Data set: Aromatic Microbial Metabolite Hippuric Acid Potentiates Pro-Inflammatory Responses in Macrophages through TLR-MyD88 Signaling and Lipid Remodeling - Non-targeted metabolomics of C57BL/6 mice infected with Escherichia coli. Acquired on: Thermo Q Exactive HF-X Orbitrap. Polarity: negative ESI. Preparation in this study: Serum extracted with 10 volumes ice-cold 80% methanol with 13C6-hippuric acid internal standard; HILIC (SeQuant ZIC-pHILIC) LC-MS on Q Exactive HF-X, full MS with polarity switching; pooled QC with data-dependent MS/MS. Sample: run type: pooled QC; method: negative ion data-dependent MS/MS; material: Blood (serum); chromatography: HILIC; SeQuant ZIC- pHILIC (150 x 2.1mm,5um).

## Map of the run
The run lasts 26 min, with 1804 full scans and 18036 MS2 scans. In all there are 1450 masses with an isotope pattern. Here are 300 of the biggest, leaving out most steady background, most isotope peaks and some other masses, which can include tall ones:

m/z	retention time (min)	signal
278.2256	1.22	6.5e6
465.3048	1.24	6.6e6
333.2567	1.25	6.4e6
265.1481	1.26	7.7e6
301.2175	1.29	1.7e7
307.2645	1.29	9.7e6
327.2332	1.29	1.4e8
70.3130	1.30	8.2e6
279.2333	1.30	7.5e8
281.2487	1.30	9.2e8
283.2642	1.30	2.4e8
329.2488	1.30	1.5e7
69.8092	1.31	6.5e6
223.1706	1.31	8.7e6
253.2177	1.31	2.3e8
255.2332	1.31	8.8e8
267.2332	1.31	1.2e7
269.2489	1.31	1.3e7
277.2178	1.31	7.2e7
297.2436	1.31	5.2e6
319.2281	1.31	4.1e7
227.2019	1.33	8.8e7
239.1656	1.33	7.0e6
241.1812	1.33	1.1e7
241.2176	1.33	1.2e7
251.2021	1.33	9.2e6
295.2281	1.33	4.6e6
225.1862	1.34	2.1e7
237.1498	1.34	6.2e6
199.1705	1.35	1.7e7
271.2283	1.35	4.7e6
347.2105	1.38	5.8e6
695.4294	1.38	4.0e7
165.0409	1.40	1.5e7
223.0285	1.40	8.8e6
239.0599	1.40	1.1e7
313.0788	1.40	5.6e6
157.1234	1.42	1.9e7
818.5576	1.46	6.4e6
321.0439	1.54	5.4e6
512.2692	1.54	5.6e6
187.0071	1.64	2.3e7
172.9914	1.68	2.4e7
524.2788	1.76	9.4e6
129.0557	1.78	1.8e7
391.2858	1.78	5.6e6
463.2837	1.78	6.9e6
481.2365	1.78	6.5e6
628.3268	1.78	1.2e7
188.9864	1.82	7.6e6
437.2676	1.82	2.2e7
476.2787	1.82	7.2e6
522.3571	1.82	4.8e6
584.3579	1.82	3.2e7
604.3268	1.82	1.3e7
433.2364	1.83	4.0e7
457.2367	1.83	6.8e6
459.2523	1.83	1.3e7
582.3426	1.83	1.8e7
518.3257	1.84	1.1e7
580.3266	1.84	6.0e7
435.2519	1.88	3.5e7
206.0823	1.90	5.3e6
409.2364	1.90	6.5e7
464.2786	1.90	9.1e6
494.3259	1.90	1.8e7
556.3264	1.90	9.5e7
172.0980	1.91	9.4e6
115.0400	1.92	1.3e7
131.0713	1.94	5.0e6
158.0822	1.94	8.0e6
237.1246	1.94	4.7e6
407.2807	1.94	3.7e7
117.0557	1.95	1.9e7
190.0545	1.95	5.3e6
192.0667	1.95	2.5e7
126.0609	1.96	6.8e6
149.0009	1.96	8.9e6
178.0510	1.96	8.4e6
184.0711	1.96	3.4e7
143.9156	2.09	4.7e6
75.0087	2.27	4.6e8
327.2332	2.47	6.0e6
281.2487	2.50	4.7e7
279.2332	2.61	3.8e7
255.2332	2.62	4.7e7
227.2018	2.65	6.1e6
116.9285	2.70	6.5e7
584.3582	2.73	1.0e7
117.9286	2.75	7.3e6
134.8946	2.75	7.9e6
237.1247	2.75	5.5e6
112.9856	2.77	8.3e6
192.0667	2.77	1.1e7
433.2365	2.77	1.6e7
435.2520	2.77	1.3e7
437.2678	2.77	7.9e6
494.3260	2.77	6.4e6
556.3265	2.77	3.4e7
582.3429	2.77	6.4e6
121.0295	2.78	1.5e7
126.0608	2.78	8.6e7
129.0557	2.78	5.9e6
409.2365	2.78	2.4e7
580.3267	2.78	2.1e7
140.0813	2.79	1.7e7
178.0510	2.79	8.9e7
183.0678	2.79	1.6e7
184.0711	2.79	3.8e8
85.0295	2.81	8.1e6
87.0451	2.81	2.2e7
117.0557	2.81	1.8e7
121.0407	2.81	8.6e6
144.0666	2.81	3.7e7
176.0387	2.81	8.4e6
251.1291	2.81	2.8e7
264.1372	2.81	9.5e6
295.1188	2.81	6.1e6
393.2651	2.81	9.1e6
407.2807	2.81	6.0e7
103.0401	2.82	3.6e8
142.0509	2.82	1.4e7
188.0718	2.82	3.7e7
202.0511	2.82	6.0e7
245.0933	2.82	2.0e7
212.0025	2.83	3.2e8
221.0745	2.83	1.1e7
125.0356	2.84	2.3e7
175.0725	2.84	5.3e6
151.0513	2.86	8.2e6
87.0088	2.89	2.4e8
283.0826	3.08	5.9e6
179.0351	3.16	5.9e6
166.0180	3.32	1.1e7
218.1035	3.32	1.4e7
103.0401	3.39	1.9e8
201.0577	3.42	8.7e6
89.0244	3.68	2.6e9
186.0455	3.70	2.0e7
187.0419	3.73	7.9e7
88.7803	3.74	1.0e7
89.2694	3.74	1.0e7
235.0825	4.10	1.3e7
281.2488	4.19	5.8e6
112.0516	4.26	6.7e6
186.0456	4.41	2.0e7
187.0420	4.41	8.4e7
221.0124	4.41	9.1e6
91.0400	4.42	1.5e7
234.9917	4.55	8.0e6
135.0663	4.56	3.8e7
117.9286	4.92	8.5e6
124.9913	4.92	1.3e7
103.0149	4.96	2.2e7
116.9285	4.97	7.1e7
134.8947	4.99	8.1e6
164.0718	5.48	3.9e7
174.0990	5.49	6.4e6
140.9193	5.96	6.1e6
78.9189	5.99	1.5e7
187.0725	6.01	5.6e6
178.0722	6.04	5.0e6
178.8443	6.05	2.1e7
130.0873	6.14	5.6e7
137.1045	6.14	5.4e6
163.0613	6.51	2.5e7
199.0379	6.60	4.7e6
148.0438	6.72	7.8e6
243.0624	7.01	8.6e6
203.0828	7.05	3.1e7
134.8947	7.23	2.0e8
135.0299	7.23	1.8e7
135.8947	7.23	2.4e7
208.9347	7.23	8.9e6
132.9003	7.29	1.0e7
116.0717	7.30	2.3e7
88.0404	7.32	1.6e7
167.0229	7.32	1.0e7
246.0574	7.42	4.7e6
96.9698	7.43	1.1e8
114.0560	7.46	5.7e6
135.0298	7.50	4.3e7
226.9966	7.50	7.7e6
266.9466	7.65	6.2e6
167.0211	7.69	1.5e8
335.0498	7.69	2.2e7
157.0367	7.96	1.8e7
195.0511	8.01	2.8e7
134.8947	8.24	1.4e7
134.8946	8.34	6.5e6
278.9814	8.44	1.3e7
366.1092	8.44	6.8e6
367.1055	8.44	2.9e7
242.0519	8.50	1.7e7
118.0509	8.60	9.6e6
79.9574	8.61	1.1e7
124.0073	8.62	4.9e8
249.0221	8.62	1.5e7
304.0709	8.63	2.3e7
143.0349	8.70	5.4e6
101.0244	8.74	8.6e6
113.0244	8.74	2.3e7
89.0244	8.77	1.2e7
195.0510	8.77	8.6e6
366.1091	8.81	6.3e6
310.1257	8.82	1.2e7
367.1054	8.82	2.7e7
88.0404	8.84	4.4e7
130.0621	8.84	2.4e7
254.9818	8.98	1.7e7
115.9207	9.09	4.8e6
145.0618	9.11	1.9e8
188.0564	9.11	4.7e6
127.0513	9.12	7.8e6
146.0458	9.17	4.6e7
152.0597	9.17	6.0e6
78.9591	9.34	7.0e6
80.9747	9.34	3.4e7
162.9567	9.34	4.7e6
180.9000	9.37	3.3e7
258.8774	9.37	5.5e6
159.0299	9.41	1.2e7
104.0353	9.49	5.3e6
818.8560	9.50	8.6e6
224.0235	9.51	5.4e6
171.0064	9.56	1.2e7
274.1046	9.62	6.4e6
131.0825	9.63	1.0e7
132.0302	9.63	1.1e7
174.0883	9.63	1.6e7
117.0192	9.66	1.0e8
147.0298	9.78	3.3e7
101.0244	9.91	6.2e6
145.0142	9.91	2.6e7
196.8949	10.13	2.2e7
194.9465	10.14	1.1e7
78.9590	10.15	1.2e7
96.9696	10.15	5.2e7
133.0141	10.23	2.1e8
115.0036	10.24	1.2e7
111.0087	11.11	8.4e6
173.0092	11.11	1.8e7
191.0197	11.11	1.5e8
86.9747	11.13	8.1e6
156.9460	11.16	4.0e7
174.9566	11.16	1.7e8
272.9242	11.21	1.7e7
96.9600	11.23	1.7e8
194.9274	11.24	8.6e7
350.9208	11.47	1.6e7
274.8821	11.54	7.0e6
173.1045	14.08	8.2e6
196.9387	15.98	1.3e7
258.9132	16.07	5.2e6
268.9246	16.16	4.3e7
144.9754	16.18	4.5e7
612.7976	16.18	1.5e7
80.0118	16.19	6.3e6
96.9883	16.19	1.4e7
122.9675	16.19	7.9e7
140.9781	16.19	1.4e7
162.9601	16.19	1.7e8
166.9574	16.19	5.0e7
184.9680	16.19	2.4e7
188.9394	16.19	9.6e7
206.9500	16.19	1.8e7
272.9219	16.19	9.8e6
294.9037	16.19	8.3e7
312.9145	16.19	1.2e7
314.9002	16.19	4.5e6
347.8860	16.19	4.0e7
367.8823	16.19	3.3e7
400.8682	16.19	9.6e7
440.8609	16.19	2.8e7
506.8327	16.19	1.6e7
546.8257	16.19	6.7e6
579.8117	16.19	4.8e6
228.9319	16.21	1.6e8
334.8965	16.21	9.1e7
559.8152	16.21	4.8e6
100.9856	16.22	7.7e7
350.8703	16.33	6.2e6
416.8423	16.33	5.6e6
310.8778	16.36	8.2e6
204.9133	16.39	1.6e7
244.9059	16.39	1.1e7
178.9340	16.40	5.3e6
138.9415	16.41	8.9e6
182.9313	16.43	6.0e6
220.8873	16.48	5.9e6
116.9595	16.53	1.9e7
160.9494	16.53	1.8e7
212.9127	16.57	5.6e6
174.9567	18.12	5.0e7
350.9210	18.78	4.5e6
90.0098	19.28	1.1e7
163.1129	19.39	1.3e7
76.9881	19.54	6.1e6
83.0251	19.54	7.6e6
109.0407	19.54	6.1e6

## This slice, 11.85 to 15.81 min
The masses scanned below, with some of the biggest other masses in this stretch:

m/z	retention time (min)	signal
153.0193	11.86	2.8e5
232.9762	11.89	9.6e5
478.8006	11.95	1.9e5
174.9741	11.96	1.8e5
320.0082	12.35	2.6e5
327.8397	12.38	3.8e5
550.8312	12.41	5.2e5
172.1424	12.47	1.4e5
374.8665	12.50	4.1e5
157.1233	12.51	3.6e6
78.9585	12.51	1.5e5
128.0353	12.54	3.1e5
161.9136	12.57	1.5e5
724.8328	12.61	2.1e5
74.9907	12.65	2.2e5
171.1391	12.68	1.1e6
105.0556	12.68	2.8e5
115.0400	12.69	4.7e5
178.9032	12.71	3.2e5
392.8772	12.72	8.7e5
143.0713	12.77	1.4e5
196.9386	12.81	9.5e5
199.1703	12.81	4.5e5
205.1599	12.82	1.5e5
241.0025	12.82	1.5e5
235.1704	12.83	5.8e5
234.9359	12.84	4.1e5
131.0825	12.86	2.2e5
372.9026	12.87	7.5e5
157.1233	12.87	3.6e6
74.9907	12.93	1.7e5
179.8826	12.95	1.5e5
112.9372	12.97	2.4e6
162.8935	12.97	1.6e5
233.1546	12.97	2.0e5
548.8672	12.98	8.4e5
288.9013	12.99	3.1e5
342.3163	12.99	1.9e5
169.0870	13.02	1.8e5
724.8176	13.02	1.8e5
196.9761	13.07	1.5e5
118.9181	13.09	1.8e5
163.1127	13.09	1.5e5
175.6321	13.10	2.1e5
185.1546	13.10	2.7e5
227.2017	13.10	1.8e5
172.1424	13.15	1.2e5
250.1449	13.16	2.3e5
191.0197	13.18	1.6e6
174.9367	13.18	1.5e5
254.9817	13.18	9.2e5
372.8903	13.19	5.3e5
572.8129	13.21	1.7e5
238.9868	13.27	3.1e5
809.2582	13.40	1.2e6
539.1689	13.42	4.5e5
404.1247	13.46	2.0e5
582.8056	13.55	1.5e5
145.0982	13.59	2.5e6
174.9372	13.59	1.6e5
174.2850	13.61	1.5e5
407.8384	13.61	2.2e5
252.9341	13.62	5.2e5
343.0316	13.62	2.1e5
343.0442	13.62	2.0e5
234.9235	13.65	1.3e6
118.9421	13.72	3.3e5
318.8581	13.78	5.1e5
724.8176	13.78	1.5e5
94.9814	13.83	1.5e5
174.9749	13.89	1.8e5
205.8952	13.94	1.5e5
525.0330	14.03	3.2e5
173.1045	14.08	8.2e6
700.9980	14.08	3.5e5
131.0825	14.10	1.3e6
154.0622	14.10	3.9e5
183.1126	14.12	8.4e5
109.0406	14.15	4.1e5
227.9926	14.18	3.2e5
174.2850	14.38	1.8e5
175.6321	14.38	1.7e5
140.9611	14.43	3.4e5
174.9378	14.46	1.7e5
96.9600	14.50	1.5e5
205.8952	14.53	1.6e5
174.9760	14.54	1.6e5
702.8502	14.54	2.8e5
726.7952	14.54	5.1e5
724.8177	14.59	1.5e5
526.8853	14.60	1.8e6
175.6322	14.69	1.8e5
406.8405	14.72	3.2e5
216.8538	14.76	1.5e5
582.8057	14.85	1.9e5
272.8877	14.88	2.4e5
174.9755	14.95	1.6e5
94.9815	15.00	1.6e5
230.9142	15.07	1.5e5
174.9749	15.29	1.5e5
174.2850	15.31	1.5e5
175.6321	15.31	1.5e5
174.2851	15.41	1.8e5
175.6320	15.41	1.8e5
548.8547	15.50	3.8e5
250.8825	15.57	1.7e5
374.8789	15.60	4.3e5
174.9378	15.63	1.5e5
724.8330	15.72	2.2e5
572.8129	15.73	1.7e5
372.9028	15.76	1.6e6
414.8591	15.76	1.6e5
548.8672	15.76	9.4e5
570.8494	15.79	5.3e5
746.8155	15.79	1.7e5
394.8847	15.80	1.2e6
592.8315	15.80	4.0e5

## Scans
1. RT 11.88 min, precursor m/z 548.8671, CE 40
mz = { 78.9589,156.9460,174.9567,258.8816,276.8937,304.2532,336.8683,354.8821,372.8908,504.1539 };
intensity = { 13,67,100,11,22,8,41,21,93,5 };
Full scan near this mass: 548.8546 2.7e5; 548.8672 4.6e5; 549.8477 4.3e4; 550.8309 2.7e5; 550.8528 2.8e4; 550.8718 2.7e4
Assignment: Likely inorganic or metal-containing ion.

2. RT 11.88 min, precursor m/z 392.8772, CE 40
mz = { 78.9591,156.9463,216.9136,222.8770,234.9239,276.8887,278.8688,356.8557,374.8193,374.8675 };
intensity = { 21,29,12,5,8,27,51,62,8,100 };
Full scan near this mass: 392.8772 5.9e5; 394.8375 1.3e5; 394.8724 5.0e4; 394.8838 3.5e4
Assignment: Likely inorganic or metal-containing ion.

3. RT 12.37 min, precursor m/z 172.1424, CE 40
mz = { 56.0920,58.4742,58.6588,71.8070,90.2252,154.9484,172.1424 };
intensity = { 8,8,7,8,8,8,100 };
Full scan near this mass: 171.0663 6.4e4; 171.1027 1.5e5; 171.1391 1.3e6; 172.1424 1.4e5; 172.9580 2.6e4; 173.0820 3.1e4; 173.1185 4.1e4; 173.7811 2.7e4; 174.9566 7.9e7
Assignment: The ion is C10H19O2-. The selected precursor is its M+1 isotope peak.

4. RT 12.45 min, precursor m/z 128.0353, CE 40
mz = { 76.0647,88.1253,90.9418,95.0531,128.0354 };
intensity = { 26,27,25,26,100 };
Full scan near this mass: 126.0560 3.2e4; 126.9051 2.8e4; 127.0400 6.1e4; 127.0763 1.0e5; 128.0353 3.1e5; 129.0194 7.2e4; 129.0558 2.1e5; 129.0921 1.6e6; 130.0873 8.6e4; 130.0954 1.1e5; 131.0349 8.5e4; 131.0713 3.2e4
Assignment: Tentative composition C5H6NO3-. Some main peaks are unassigned, so the spectrum may be mixed.

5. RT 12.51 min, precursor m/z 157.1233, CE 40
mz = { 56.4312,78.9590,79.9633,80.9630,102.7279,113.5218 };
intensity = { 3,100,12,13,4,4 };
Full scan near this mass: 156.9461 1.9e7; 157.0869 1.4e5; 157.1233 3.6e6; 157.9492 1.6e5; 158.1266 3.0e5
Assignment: Tentative composition C9H17O2-. Some main peaks are unassigned, so the spectrum may be mixed. The spectrum may be mixed.

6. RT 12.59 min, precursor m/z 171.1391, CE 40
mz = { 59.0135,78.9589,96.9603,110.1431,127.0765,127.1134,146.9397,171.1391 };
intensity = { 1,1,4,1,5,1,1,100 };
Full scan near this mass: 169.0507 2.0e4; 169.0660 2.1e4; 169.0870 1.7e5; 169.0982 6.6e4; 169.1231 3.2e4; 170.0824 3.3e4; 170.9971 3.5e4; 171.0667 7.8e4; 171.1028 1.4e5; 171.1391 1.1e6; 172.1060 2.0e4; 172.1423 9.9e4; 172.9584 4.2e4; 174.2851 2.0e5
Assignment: C10H19O2-; most likely C10H20O2 as [M-H]-. No structure assigned.

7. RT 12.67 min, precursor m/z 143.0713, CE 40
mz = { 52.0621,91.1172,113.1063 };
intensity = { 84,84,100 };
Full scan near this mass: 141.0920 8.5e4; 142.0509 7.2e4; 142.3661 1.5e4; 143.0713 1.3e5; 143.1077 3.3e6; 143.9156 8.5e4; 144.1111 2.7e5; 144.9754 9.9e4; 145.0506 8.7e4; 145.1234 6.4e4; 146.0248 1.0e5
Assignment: Tentative composition C7H11O3-. The spectrum may be mixed.

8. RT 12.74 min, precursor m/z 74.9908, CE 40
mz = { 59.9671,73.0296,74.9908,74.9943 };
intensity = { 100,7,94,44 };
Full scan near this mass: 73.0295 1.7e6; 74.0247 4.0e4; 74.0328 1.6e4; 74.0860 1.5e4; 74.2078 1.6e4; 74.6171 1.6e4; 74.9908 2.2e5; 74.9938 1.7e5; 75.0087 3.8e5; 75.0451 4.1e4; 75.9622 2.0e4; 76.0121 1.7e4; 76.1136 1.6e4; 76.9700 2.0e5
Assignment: C2H3OS-; most likely C2H4OS as [M-H]-. No structure assigned. The spectrum may be mixed.
Possible structures for C2H4OS [M-H]- (probability):
Thioacetic acid, CC(=O)S, p=0.43
none of these, p=0.57

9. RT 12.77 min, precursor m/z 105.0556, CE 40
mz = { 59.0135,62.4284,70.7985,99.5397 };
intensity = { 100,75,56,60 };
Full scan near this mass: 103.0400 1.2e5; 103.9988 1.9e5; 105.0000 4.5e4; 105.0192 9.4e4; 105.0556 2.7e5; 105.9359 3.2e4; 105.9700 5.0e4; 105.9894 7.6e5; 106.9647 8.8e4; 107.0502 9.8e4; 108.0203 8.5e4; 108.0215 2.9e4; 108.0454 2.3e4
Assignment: Tentative composition C4H9O3-. This ion alone may not settle the call. Some main peaks are unassigned, so the spectrum may be mixed.

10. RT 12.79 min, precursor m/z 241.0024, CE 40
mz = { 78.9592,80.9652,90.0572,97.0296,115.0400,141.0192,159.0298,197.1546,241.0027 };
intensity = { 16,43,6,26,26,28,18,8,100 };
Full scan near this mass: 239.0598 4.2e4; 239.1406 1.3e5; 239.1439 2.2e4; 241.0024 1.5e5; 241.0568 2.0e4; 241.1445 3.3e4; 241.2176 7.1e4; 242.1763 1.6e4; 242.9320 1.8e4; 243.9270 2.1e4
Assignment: C6H9O8S-; most likely C6H10O8S as [M-H]-. No structure assigned.
Possible structures for C6H10O8S [M-H]- (probability):
O=C(O)CC(O)(CCS(=O)(=O)O)C(=O)O (in silico), p=0.04
6-deoxy-6-sulfoglucono-1,5-lactone, O=C1OC(CS(=O)(=O)O)C(O)C(O)C1O, p=0.03
2-(2-hydroxyethyl)-2-sulfobutanedioic acid, O=C(O)CC(CCO)(C(=O)O)S(=O)(=O)O, p=0.03
none of these, p=0.90
Peak formulas, by exact mass:
m/z 241.0027 C6H9O8S- (precursor)
m/z 159.0298 C6H7O5- (H2O3S lost)
m/z 141.0192 C6H5O4-
m/z 115.0400 C5H7O3-
m/z 97.0296 C5H5O2-
m/z 80.9652 HO3S-

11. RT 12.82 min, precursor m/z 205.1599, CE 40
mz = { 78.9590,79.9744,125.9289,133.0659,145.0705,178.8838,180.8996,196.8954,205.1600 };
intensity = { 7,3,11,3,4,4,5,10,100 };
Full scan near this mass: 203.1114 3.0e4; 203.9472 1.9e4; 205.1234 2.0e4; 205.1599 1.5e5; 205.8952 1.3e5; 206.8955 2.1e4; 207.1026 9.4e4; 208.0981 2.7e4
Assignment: Tentative composition C14H21O-. The call may need more than this one scan.

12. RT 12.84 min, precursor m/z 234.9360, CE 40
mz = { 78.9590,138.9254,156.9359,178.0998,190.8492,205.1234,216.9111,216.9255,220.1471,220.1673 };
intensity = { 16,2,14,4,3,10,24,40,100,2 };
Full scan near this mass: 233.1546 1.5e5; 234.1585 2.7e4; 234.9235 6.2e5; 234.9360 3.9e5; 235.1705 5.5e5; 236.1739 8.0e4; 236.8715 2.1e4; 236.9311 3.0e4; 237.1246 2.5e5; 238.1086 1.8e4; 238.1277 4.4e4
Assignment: Likely inorganic or metal-containing ion. The spectrum may be mixed.

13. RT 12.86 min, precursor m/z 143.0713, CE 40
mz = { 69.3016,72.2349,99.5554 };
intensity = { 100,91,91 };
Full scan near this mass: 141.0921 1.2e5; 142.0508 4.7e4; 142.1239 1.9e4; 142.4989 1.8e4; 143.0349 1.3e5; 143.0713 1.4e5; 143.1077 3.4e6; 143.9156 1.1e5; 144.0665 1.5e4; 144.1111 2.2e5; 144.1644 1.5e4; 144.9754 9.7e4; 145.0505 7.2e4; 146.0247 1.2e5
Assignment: Tentative composition C7H11O3-. A better scan would help confirm this. The spectrum may be mixed.

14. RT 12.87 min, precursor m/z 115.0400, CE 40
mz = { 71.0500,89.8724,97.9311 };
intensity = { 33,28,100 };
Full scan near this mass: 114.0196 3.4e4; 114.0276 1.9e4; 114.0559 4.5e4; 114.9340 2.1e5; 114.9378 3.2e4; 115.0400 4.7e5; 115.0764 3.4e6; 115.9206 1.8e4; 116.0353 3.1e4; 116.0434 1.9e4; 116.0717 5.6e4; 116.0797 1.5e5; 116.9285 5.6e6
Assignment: C5H7O3-; most likely C5H8O3 as [M-H]-. No structure assigned. The spectrum may be mixed.

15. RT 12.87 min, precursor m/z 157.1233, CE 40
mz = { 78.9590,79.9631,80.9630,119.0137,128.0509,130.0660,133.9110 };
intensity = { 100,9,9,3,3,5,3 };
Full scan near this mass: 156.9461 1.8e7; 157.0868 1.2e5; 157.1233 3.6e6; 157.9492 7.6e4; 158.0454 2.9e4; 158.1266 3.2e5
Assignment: Tentative composition C9H17O2-. Some main peaks are unassigned, so the spectrum may be mixed. The spectrum may be mixed.

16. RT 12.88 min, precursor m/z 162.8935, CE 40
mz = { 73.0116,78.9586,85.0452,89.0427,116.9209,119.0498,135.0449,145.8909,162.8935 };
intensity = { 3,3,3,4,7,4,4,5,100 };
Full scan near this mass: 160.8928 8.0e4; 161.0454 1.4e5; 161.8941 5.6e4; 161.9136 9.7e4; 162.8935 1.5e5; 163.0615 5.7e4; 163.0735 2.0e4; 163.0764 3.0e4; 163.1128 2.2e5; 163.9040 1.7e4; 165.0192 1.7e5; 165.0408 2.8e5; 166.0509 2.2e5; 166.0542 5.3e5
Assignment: Likely inorganic or metal-containing ion. A better scan would help confirm this. The spectrum may be mixed.

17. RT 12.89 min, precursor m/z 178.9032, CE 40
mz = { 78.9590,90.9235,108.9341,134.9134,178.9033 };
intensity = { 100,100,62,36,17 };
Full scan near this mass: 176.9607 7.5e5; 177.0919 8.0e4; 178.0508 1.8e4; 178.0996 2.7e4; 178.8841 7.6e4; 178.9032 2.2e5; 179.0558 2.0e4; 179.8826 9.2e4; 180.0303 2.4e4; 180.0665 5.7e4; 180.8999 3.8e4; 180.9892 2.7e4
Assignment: Likely inorganic or metal-containing ion.

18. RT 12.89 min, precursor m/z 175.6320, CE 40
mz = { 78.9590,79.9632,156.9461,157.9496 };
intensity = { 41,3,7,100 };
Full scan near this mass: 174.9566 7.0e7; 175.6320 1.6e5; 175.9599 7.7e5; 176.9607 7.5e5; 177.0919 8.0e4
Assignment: Likely inorganic or metal-containing ion. The spectrum may be mixed.

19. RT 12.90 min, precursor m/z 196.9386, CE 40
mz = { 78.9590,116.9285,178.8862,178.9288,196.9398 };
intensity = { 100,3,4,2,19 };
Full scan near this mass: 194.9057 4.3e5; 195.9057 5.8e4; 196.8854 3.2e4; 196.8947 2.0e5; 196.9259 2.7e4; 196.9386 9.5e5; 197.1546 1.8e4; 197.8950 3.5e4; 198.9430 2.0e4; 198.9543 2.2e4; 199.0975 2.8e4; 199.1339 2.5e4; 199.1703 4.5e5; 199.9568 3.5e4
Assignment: Likely inorganic or metal-containing ion.

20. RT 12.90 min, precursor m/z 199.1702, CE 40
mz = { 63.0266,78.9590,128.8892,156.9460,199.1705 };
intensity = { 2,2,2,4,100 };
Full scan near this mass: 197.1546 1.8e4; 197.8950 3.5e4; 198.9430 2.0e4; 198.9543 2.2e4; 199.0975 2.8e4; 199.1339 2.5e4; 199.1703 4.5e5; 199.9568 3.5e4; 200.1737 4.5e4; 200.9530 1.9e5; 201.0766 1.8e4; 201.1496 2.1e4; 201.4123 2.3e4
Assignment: Tentative composition C12H23O2-.

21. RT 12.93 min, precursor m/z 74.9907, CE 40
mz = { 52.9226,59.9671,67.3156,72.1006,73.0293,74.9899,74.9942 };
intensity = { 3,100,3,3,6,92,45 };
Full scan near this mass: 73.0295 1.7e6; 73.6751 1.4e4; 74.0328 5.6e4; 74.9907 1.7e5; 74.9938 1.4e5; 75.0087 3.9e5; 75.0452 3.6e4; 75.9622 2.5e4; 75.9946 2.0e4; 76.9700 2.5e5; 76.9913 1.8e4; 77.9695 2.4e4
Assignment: Likely inorganic or metal-containing ion. The spectrum may be mixed.

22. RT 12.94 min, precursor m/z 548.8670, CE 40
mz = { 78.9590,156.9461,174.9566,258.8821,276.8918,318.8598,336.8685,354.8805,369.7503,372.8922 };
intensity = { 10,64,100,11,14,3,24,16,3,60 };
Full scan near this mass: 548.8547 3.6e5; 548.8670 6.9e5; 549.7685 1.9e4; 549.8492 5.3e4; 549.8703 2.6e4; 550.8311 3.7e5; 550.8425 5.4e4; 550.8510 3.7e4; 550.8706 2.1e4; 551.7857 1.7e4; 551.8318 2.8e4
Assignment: Likely inorganic or metal-containing ion.

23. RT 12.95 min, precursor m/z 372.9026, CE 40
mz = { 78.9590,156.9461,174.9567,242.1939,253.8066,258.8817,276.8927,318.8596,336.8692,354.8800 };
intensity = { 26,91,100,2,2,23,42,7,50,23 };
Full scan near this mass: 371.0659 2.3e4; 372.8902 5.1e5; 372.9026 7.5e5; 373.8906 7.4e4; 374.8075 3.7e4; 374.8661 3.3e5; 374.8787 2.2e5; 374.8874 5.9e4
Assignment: Likely inorganic or metal-containing ion.

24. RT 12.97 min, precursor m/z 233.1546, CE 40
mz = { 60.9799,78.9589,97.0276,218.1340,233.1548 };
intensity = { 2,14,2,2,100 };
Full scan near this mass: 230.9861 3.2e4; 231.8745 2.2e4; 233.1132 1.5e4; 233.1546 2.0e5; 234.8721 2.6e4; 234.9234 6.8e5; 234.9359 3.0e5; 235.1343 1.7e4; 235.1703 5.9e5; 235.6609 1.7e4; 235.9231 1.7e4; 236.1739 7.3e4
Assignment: Tentative composition C15H21O2-. A better scan would help confirm this.

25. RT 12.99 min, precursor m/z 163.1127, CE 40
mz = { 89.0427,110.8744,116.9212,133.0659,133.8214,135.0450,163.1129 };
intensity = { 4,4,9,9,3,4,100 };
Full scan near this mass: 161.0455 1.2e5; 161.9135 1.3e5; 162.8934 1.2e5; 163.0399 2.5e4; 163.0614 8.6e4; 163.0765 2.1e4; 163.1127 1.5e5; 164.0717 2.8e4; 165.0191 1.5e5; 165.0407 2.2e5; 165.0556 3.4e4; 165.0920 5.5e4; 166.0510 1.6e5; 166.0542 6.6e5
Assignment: Tentative composition C11H15O-. The spectrum may be mixed.

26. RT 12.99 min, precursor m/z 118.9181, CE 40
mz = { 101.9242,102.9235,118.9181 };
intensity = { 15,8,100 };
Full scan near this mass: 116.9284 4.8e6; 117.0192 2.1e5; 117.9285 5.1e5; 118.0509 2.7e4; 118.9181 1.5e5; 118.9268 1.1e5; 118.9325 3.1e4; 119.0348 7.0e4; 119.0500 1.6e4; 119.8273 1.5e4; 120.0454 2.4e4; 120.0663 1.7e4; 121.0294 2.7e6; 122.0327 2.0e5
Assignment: Likely inorganic or metal-containing ion. A better scan would help confirm this. The spectrum may be mixed.

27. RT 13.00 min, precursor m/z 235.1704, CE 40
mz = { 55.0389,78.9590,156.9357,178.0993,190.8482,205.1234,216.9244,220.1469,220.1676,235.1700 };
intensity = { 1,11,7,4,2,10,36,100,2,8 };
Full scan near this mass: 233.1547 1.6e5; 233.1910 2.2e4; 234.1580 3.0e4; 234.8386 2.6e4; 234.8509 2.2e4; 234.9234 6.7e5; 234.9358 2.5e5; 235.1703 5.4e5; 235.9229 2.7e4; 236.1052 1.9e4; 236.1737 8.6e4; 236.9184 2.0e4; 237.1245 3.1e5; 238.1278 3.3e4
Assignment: [M-H]- of C15H24O2; best candidate, uncertain: 2,6-di-tert-butyl-4-methoxyphenol, COc1cc(C(C)(C)C)c(O)c(C(C)(C)C)c1. The spectrum may be mixed.
Possible structures for C15H24O2 [M-H]- (probability):
2,6-di-tert-butyl-4-methoxyphenol, COc1cc(C(C)(C)C)c(O)c(C(C)(C)C)c1, p=0.55
2,5-Di-tert-butyl-4-methoxyphenol, COc1cc(C(C)(C)C)c(O)cc1C(C)(C)C, p=0.17
none of these, p=0.28
Peak formulas, by exact mass:
m/z 235.1700 C15H23O2- (precursor)
m/z 220.1469 C14H20O2-•
m/z 205.1234 C13H17O2- (C2H6 lost)

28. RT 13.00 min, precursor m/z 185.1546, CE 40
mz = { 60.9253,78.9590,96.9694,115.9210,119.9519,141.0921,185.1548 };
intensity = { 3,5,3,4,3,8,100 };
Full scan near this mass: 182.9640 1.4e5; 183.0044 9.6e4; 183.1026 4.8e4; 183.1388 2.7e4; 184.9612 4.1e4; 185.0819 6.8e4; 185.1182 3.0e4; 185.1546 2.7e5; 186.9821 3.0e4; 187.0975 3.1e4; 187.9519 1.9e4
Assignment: Tentative composition C11H21O2-.

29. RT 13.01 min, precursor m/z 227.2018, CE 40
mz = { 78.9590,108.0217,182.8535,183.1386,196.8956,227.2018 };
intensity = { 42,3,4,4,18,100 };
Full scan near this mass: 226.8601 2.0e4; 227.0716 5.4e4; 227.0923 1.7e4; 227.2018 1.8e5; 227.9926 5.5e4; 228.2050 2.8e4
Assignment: Tentative composition C14H27O2-.

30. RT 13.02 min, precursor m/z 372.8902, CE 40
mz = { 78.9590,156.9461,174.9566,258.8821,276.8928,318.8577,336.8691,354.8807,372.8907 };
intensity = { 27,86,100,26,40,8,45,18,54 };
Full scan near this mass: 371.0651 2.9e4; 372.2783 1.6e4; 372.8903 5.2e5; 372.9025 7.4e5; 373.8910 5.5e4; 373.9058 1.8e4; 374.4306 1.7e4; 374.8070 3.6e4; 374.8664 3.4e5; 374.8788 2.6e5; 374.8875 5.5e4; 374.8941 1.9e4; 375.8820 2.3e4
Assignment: Likely inorganic or metal-containing ion. The spectrum may be mixed.

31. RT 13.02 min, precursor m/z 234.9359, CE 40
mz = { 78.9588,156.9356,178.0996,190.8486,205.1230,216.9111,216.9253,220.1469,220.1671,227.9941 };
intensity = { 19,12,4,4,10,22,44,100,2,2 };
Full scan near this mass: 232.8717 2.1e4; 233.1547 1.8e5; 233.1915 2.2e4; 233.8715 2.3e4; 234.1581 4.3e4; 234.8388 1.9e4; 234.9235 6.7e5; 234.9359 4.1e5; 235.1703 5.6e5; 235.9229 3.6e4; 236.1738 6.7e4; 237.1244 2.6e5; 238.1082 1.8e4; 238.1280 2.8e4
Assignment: Likely inorganic or metal-containing ion. The spectrum may be mixed.

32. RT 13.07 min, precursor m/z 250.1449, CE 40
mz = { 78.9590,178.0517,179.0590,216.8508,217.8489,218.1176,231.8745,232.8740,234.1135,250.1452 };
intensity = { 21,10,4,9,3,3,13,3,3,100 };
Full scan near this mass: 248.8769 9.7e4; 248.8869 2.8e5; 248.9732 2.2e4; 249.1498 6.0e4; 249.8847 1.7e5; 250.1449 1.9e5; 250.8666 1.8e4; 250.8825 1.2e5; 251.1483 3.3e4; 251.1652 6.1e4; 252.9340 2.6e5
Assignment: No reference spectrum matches. No confident formula. Neutral losses: CH4O to 218.1176.

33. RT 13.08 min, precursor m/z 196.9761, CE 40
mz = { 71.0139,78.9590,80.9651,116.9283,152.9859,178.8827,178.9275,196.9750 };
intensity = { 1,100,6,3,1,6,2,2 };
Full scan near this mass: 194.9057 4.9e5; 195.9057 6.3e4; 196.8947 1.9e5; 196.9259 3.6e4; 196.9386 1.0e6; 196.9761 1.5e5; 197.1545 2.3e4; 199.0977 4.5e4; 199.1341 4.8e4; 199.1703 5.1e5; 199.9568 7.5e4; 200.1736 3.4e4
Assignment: Likely inorganic or metal-containing ion. The spectrum may be mixed.

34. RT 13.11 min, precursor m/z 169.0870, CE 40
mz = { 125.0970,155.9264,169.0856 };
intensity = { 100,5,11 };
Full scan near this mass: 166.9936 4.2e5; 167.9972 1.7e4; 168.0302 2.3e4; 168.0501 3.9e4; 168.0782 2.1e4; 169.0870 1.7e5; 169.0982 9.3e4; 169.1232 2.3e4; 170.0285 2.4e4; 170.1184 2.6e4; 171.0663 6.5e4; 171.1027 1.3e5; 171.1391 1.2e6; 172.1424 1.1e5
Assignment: C9H13O3-; most likely C9H14O3 as [M-H]-. No structure assigned. A better scan would help confirm this.
Possible structures for C9H14O3 [M-H]- (probability):
CC(=O)C1CC(C(=O)O)C1(C)C, p=0.13
2,2-dimethyl-4-oxocyclohexane-1-carboxylic acid, CC1(C)CC(=O)CCC1C(=O)O, p=0.07
3,3-dimethyl-4-oxocyclohexane-1-carboxylic acid, CC1(C)CC(C(=O)O)CCC1=O, p=0.04
2,2-dimethyl-5-oxocyclohexane-1-carboxylic acid, CC1(C)CCC(=O)CC1C(=O)O, p=0.04
1-methyl-2-oxabicyclo[2.2.2]octane-3-carboxylic acid, CC12CCC(CC1)C(C(=O)O)O2, p=0.03
none of these, p=0.69
Peak formulas, by exact mass:
m/z 169.0856 C9H13O3- (precursor)
m/z 125.0970 C8H13O- (CO2 lost)

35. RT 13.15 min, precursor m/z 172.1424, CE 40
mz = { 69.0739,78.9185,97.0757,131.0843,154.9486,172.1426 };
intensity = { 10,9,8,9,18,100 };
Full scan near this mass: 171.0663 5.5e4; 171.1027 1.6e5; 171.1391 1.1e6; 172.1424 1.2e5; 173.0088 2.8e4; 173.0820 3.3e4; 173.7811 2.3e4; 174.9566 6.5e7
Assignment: The ion is C10H19O2-. The selected precursor is its M+1 isotope peak.

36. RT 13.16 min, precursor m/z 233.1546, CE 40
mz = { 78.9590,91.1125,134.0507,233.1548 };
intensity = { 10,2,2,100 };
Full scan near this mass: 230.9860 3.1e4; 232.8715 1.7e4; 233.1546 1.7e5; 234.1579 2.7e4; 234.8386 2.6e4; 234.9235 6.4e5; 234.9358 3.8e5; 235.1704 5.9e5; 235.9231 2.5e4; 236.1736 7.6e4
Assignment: Tentative composition C15H21O2-.

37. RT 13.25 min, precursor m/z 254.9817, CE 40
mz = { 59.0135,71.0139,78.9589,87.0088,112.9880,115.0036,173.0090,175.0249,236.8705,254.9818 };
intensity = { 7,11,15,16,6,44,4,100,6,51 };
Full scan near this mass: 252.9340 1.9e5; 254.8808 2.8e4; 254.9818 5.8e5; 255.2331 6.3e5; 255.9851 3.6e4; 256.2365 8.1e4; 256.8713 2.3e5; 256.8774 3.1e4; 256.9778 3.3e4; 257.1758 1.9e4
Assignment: C6H7O9S-; most likely C6H8O9S as [M-H]-. No structure assigned.
Possible structures for C6H8O9S [M-H]- (probability):
ascorbic acid 2-sulfate, O=C1OC(C(O)CO)C(O)=C1OS(=O)(=O)O, p=0.11
none of these, p=0.89
Peak formulas, by exact mass:
m/z 254.9818 C6H7O9S- (precursor)
m/z 175.0249 C6H7O6- (SO3 lost)
m/z 173.0090 C6H5O6- (H2O3S lost)
m/z 115.0036 C4H3O4-
m/z 112.9880 C4HO4-
m/z 87.0088 C3H3O3-
m/z 71.0139 C3H3O2-
m/z 59.0135 C2H3O2-

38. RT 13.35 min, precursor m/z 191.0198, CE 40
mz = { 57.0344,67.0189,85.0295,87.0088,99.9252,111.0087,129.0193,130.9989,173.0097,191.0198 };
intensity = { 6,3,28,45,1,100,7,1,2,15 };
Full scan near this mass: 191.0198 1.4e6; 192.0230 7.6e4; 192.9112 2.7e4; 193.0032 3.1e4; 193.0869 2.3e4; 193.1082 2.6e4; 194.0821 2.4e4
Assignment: Putatively Citric acid (C6H8O7, [M-H]-): O=C(O)CC(O)(CC(=O)O)C(=O)O. Class: Carboxylic acids and derivatives.
Peak formulas, by exact mass:
m/z 191.0198 C6H7O7- (precursor)
m/z 173.0097 C6H5O6- (H2O lost)
m/z 130.9989 C4H3O5- (piece *C(O)(CC(=O)O)C(=O)O)
m/z 129.0193 C5H5O4- (CH2O3 lost)
m/z 111.0087 C5H3O3- (CH4O4 lost)
m/z 87.0088 C3H3O3-
m/z 85.0295 C4H5O2-
m/z 67.0189 C4H3O-
m/z 57.0344 C3H5O-

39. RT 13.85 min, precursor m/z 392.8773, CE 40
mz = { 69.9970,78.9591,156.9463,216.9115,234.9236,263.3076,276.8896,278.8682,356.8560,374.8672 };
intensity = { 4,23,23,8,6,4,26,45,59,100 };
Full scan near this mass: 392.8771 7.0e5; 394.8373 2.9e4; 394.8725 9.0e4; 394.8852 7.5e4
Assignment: Likely inorganic or metal-containing ion.

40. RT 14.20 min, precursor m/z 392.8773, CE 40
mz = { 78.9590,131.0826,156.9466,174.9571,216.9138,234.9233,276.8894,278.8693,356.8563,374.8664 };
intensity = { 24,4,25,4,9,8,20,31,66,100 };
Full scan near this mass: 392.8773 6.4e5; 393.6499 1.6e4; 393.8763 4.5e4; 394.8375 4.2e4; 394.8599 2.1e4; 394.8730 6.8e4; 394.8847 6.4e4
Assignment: Likely inorganic or metal-containing ion.

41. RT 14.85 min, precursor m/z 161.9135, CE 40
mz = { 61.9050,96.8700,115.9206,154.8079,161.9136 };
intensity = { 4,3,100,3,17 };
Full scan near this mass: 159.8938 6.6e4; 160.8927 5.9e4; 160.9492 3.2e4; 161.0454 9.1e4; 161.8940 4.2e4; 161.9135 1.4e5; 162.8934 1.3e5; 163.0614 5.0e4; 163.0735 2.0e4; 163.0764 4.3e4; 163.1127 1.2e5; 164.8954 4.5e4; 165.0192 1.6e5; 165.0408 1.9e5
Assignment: Likely inorganic or metal-containing ion.

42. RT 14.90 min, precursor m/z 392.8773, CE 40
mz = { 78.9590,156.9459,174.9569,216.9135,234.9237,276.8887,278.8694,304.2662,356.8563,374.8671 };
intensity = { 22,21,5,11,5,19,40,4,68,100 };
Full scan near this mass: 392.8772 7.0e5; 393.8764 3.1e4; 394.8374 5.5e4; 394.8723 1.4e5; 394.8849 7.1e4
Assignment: Likely inorganic or metal-containing ion.

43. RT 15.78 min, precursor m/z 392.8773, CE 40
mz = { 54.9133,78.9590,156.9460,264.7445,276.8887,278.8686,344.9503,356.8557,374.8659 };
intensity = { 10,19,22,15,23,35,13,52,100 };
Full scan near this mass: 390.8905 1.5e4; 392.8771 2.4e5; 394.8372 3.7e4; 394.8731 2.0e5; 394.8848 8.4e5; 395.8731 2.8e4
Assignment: Likely inorganic or metal-containing ion.

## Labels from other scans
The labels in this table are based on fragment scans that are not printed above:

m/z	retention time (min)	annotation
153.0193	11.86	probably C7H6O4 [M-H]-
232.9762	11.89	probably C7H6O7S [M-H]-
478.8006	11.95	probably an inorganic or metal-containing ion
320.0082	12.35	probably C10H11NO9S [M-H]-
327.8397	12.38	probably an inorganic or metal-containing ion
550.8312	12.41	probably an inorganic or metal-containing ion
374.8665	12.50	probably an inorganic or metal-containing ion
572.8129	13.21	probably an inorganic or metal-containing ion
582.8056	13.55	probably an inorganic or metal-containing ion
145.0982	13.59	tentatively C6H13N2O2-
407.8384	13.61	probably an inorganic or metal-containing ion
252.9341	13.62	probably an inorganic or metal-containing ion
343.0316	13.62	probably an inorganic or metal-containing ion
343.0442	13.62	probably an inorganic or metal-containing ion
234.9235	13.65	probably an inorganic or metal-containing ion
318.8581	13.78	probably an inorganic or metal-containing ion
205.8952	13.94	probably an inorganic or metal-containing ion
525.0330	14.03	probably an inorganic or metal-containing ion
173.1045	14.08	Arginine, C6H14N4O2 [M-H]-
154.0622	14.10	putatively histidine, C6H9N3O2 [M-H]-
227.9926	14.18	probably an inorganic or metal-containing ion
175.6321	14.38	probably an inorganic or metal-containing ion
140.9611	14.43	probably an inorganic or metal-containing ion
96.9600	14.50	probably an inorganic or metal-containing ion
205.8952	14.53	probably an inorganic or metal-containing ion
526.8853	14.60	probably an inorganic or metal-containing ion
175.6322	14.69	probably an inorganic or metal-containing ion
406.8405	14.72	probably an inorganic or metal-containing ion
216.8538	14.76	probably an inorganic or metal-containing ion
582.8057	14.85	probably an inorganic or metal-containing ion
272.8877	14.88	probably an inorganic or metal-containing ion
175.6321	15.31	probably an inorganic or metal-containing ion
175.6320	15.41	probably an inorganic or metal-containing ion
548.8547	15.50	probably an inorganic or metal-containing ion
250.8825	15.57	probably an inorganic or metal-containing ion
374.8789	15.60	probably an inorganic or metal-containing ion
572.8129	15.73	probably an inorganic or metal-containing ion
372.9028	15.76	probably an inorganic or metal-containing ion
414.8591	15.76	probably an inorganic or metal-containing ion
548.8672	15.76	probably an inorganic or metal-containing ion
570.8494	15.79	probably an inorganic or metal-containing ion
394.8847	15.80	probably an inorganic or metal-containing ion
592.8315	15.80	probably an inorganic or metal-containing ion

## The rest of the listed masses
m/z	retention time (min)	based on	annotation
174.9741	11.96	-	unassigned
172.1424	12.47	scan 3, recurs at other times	perhaps an isotope peak of C10H19O2- (perhaps background, or a peak's tail)
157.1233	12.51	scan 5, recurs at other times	tentatively C9H17O2- (the spectrum may be mixed) (perhaps background, or a peak's tail)
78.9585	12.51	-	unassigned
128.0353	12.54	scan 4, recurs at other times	tentatively C5H6NO3- (the spectrum may be mixed) (perhaps background, or a peak's tail)
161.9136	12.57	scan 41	probably an inorganic or metal-containing ion
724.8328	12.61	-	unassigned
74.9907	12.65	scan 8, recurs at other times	probably C2H4OS [M-H]- (the spectrum may be mixed) (perhaps background, or a peak's tail)
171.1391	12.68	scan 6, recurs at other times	probably C10H20O2 [M-H]- (perhaps background, or a peak's tail)
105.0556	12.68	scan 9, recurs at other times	tentatively C4H9O3- (the spectrum may be mixed) (perhaps background, or a peak's tail)
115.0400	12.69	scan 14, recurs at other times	probably C5H8O3 [M-H]- (the spectrum may be mixed) (perhaps background, or a peak's tail)
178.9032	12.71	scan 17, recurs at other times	probably an inorganic or metal-containing ion (perhaps background, or a peak's tail)
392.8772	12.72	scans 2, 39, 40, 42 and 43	probably an inorganic or metal-containing ion
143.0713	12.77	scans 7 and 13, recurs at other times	tentatively C7H11O3- (the spectrum may be mixed) (perhaps background, or a peak's tail)
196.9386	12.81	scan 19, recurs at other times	probably an inorganic or metal-containing ion (perhaps background, or a peak's tail)
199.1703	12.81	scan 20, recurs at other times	tentatively C12H23O2- (perhaps background, or a peak's tail)
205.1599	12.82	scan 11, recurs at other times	tentatively C14H21O- (perhaps background, or a peak's tail)
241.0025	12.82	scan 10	probably C6H10O8S [M-H]-
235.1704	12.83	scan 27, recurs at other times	tentatively 2,6-di-tert-butyl-4-methoxyphenol, C15H24O2 [M-H]- (the spectrum may be mixed), usually a lab contaminant (perhaps background, or a peak's tail)
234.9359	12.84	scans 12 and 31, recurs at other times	probably an inorganic or metal-containing ion (perhaps background, or a peak's tail)
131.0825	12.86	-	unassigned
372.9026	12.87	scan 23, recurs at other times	probably an inorganic or metal-containing ion (perhaps background, or a peak's tail)
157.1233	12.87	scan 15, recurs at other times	tentatively C9H17O2- (the spectrum may be mixed) (perhaps background, or a peak's tail)
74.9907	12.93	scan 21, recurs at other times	probably an inorganic or metal-containing ion (perhaps background, or a peak's tail)
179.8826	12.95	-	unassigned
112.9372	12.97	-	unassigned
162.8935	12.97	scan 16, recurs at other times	probably an inorganic or metal-containing ion (perhaps background, or a peak's tail)
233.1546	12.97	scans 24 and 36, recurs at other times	tentatively C15H21O2- (perhaps background, or a peak's tail)
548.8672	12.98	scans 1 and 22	probably an inorganic or metal-containing ion
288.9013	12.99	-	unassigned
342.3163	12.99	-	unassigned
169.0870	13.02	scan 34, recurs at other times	probably C9H14O3 [M-H]- (perhaps background, or a peak's tail)
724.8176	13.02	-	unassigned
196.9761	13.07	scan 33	probably an inorganic or metal-containing ion
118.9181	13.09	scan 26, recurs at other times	probably an inorganic or metal-containing ion (perhaps background, or a peak's tail)
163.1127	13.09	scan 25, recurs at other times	tentatively C11H15O- (the spectrum may be mixed) (perhaps background, or a peak's tail)
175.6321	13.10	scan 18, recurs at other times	probably an inorganic or metal-containing ion (perhaps background, or a peak's tail)
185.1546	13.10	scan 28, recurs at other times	tentatively C11H21O2- (perhaps background, or a peak's tail)
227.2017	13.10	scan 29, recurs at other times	tentatively C14H27O2- (perhaps background, or a peak's tail)
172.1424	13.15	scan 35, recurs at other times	perhaps an isotope peak of C10H19O2- (perhaps background, or a peak's tail)
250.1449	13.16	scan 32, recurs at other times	unassigned (perhaps background, or a peak's tail)
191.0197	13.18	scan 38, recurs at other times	putatively Citric acid, C6H8O7 [M-H]- (perhaps background, or a peak's tail)
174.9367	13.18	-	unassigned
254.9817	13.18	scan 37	probably C6H8O9S [M-H]-
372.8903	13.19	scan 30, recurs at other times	probably an inorganic or metal-containing ion (perhaps background, or a peak's tail)
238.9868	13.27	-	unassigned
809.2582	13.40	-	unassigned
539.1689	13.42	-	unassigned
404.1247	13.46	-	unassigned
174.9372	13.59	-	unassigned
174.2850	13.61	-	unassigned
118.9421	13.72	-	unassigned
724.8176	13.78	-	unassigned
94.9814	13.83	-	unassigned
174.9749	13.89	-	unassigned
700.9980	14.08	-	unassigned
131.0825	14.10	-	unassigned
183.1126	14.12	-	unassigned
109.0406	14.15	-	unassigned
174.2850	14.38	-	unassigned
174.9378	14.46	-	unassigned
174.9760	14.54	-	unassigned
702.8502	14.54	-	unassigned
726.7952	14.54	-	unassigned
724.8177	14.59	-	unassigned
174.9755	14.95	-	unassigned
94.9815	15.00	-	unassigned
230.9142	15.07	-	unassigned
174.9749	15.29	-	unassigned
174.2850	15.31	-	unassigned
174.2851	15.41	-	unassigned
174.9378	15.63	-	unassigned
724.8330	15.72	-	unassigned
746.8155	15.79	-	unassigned